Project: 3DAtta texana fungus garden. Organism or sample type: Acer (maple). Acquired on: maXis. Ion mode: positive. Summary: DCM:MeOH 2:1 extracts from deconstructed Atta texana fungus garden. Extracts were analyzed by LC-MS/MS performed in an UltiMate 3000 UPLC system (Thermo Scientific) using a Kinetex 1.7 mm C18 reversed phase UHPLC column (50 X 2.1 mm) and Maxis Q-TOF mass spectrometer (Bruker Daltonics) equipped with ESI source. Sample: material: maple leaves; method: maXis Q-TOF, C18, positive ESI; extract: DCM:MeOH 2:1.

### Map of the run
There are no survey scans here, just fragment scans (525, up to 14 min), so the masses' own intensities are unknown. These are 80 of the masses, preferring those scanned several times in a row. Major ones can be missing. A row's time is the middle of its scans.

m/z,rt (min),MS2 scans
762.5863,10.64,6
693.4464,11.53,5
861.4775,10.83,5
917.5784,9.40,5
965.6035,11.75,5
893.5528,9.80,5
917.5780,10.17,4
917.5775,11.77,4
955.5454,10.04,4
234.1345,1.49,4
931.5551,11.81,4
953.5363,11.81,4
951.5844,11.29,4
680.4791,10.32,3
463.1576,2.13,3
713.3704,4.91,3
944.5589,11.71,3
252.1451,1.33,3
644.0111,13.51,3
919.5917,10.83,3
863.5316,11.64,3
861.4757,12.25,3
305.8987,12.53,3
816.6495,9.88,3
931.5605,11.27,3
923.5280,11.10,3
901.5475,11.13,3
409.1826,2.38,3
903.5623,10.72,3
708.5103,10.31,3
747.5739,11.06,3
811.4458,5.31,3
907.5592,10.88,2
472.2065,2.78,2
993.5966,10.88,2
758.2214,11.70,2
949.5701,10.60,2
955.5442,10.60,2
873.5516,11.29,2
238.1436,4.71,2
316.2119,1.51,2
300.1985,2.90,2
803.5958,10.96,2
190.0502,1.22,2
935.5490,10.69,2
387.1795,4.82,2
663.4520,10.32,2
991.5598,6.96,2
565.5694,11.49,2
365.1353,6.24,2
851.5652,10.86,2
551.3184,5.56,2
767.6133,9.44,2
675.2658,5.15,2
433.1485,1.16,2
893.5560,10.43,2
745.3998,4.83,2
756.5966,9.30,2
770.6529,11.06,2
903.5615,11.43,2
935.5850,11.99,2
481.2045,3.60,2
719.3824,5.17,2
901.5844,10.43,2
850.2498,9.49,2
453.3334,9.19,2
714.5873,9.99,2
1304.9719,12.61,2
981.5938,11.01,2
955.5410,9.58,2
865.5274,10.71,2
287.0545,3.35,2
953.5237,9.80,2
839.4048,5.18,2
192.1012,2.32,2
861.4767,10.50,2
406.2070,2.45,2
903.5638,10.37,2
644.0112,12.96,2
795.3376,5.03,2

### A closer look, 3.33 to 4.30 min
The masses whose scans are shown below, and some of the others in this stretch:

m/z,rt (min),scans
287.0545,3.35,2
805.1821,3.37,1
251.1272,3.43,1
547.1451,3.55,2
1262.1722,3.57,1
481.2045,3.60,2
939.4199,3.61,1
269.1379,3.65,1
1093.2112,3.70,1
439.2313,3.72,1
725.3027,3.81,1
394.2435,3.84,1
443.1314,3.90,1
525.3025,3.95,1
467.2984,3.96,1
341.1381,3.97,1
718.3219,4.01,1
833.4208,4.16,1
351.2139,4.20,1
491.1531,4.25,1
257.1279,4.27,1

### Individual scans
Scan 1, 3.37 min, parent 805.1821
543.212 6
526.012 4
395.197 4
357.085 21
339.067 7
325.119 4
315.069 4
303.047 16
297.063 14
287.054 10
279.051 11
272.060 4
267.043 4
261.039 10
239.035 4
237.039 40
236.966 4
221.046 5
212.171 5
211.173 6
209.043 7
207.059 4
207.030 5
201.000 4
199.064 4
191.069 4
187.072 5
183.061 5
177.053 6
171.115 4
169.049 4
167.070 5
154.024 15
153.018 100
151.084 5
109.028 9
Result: Tentative composition C36H37O21+.
Peaks: 109.028 = C6H5O2+; 153.018 = C7H5O4+; 167.070 = C9H11O3+; 169.049 = C8H9O4+; 191.069 = C11H11O3+; 209.043 = C10H9O5+; 237.039 = C11H9O6+; 261.039 = C13H9O6+; 279.051 = C13H11O7+; 287.054 = C15H11O6+; 395.197 = C28H27O2+

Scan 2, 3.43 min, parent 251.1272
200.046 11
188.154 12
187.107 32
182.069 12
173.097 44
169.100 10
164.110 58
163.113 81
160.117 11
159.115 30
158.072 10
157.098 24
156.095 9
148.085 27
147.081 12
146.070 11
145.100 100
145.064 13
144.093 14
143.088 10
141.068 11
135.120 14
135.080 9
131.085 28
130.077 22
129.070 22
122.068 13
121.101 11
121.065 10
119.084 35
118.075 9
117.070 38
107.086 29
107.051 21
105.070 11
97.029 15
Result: The ion is C14H19O4+. Another ion of the same compound would help confirm this. Some main peaks are unassigned, so the spectrum may be mixed.

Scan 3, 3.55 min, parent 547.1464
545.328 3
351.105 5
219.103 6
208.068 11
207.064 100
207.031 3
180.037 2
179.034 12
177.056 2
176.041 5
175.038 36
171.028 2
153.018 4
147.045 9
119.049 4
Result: Ion C26H27O13+, likely [M+H]+ of C26H26O13; structure open.
Peaks: 119.049 = C8H7O+; 147.045 = C9H7O2+; 175.038 = C10H7O3+; 179.034 = C9H7O4+; 207.064 = C11H11O4+; 351.105 = C17H19O8+
Structure candidates for C26H26O13 [M+H]+, most likely first: COc1cc(C=CC(=O)OCC2OC(Oc3cc4oc(=O)ccc4cc3O)C(O)C(O)C2O)cc(OC)c1O (in silico), p=0.06; COc1cc(C=CC(=O)OCC2OC(Oc3cc4ccc(=O)oc4cc3O)C(O)C(O)C2O)cc(OC)c1O (in silico), p=0.06; other, p=0.88

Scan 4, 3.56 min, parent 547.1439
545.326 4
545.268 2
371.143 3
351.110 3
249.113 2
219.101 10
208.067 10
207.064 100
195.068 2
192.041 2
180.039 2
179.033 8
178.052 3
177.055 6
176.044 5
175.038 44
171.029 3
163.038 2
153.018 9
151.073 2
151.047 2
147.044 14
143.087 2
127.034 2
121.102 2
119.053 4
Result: Ion C26H27O13+, likely [M+H]+ of C26H26O13; structure open.
Peaks: 147.044 = C9H7O2+; 153.018 = C7H5O4+; 175.038 = C10H7O3+; 177.055 = C10H9O3+; 179.033 = C9H7O4+; 207.064 = C11H11O4+; 219.101 = C13H15O3+
Structure candidates for C26H26O13 [M+H]+, most likely first: COc1cc(C=CC(=O)OCC2OC(Oc3cc4oc(=O)ccc4cc3O)C(O)C(O)C2O)cc(OC)c1O (in silico), p=0.06; COc1cc(C=CC(=O)OCC2OC(Oc3cc4ccc(=O)oc4cc3O)C(O)C(O)C2O)cc(OC)c1O (in silico), p=0.06; other, p=0.88

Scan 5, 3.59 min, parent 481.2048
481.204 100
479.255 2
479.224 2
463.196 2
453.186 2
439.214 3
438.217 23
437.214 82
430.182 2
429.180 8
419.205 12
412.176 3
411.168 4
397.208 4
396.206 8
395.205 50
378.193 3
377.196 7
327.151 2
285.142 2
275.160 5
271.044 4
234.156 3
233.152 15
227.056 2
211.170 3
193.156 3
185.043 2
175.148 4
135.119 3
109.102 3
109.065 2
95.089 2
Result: Ion C22H34NaO10+, likely [M+Na]+ of C22H34O10; structure open.
Peaks: 175.148 = C13H19+; 233.152 = C13H22NaO2+; 271.044 = C11H11O8+; 275.160 = C15H24NaO3+; 377.196 = C21H29O6+; 395.205 = C19H32NaO7+; 419.205 = C21H32NaO7+; 437.214 = C21H34NaO8+; 481.204 = C22H34NaO10+ (precursor)

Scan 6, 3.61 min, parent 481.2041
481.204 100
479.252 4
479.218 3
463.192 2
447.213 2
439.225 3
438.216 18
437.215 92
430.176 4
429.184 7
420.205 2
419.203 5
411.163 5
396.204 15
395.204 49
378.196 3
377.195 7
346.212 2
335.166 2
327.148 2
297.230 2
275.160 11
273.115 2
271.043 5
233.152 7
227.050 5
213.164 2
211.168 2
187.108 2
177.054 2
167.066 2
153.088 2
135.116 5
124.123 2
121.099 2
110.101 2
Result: Ion C22H34NaO10+, likely [M+Na]+ of C22H34O10; structure open.
Peaks: 135.116 = C10H15+; 233.152 = C13H22NaO2+; 275.160 = C15H24NaO3+; 395.204 = C19H32NaO7+; 419.203 = C21H32NaO7+; 437.215 = C21H34NaO8+; 481.204 = C22H34NaO10+ (precursor)

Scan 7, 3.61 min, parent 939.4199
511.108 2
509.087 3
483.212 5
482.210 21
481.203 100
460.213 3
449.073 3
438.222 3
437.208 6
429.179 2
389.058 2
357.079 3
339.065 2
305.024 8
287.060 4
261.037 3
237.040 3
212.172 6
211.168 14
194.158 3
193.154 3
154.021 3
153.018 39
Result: Elutes with scan 5, and the two masses fit one molecule, C22H34O10, as [M+Na]+ there and [2M+Na]+ here. So this ion is probably C44H68NaO20+.
Peaks: 153.018 = C7H5O4+; 211.168 = C13H23O2+; 287.060 = C8H15O11+

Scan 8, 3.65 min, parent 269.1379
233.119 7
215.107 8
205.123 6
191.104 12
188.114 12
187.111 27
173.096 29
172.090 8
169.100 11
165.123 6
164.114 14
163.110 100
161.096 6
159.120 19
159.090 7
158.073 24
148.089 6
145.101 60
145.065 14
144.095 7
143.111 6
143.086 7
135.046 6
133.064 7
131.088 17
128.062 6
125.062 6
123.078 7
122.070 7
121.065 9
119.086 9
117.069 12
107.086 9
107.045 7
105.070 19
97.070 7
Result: Ion C14H21O5+, likely [M+H]+ of C14H20O5; structure open.
Peaks: 105.070 = C8H9+; 107.086 = C8H11+; 117.069 = C9H9+; 119.086 = C9H11+; 121.065 = C8H9O+; 133.064 = C9H9O+; 143.086 = C11H11+; 145.065 = C10H9O+; 145.101 = C11H13+; 158.073 = C11H10O+•; 161.096 = C11H13O+; 169.100 = C13H13+; 173.096 = C12H13O+; 187.111 = C13H15O+; 215.107 = C14H15O2+

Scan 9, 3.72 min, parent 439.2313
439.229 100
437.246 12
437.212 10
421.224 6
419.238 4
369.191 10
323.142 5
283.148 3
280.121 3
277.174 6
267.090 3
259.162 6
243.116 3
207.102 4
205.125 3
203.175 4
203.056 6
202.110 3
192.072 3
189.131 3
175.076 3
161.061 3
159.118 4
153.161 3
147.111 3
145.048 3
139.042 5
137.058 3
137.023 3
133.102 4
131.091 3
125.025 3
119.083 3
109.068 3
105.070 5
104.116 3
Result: Fragments with one fitting formula: 133.102 C10H13+, 105.070 C8H9+.

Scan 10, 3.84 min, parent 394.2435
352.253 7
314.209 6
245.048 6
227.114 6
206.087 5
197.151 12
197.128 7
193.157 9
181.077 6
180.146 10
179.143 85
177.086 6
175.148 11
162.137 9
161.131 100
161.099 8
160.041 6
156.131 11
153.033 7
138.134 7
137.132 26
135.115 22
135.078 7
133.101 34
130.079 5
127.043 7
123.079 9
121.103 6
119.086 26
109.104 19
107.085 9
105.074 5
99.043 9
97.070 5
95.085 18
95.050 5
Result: Fragments with one fitting formula: 137.132 C10H17+, 133.101 C10H13+, 119.086 C9H11+, 107.085 C8H11+, 95.085 C7H11+, 95.050 C6H7O+.

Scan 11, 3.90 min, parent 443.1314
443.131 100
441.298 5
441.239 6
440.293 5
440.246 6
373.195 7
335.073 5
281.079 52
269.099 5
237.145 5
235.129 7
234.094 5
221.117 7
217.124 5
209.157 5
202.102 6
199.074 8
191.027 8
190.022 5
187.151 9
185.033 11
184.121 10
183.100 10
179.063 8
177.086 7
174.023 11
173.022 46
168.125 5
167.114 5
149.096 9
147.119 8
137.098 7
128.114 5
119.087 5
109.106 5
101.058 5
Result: Neutral losses: C6H10O5 to 281.079. Fragments with one fitting formula: 149.096 C10H13O+.

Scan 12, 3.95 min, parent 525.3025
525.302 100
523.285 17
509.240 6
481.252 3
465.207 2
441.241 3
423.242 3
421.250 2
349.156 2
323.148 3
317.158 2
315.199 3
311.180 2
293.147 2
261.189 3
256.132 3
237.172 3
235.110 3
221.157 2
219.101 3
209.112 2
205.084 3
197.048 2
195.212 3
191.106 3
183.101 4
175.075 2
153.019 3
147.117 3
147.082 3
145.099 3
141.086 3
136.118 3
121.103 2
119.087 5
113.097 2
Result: Fragments with one fitting formula: 147.117 C11H15+, 113.097 C7H13O+.

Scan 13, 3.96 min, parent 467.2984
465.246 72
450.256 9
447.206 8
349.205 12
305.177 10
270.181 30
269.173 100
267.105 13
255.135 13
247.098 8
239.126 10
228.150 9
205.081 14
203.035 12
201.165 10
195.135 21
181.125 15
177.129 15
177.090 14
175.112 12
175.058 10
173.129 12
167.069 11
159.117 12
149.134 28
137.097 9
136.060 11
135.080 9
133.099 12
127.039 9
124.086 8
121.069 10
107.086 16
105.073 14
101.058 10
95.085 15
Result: Fragments with one fitting formula: 159.117 C12H15+, 124.086 C6H10N3+, 95.085 C7H11+.

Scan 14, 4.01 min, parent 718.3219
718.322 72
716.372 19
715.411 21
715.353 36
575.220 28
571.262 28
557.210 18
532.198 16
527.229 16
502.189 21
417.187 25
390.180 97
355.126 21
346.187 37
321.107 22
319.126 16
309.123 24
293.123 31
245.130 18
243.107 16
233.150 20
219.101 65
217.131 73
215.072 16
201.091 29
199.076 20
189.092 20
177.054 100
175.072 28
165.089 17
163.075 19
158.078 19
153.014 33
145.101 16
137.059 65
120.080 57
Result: Fragments with one fitting formula: 145.101 C11H13+, 120.080 C8H10N+. Commonly read as 120.080 (phenylalanine immonium), though other structures fit.

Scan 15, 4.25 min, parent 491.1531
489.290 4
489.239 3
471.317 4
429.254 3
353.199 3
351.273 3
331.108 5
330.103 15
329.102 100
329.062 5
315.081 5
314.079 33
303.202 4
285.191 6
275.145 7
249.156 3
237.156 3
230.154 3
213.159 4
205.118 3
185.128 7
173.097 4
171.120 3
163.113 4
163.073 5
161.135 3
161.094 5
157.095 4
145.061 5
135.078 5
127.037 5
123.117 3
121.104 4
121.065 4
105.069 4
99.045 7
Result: Ion C24H27O11+, likely [M+H]+ of C24H26O11; structure open. Class: Flavonoids.
Peaks: 99.045 = C5H7O2+; 314.079 = C17H14O6+•; 329.102 = C18H17O6+

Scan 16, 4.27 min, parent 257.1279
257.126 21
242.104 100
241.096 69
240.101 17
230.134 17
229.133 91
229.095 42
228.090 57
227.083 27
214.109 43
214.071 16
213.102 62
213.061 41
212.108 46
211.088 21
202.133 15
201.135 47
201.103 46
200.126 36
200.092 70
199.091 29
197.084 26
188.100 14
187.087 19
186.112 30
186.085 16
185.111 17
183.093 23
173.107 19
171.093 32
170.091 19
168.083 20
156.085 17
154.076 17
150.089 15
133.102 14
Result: Tentative composition C15H17N2O2+.
Peaks: 133.102 = C10H13+; 173.107 = C11H13N2+; 183.093 = C12H11N2+; 187.087 = C11H11N2O+; 197.084 = C13H11NO+•; 201.103 = C12H13N2O+; 212.108 = C14H14NO+; 213.102 = C13H13N2O+; 214.109 = C13H14N2O+•; 228.090 = C13H12N2O2+•; 229.133 = C14H17N2O+; 240.101 = C15H14NO2+; 241.096 = C14H13N2O2+; 242.104 = C14H14N2O2+•; 257.126 = C15H17N2O2+ (precursor)

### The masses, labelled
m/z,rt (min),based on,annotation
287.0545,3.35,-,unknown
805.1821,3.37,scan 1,tentatively C36H37O21+
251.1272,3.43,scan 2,probably C14H19O4+ (the spectrum may be mixed)
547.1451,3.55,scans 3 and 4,probably C26H26O13 [M+H]+
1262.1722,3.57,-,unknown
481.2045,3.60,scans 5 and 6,probably C22H34O10 [M+Na]+
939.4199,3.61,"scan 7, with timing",probably [2M+Na]+ of the molecule that gives 481.2045 (C22H34O10)
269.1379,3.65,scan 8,probably C14H20O5 [M+H]+
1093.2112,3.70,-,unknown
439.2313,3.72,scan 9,unknown
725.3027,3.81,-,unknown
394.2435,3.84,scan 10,unknown
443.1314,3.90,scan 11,unknown
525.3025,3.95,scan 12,unknown
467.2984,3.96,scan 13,unknown
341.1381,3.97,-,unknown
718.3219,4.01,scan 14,unknown
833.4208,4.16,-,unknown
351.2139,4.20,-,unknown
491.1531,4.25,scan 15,probably C24H26O11 [M+H]+
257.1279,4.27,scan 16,tentatively C15H17N2O2+

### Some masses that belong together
- At 3.60 min, 2 masses probably come from one molecule, C22H34O10: 481.2045 [M+Na]+ and 939.4199 [2M+Na]+.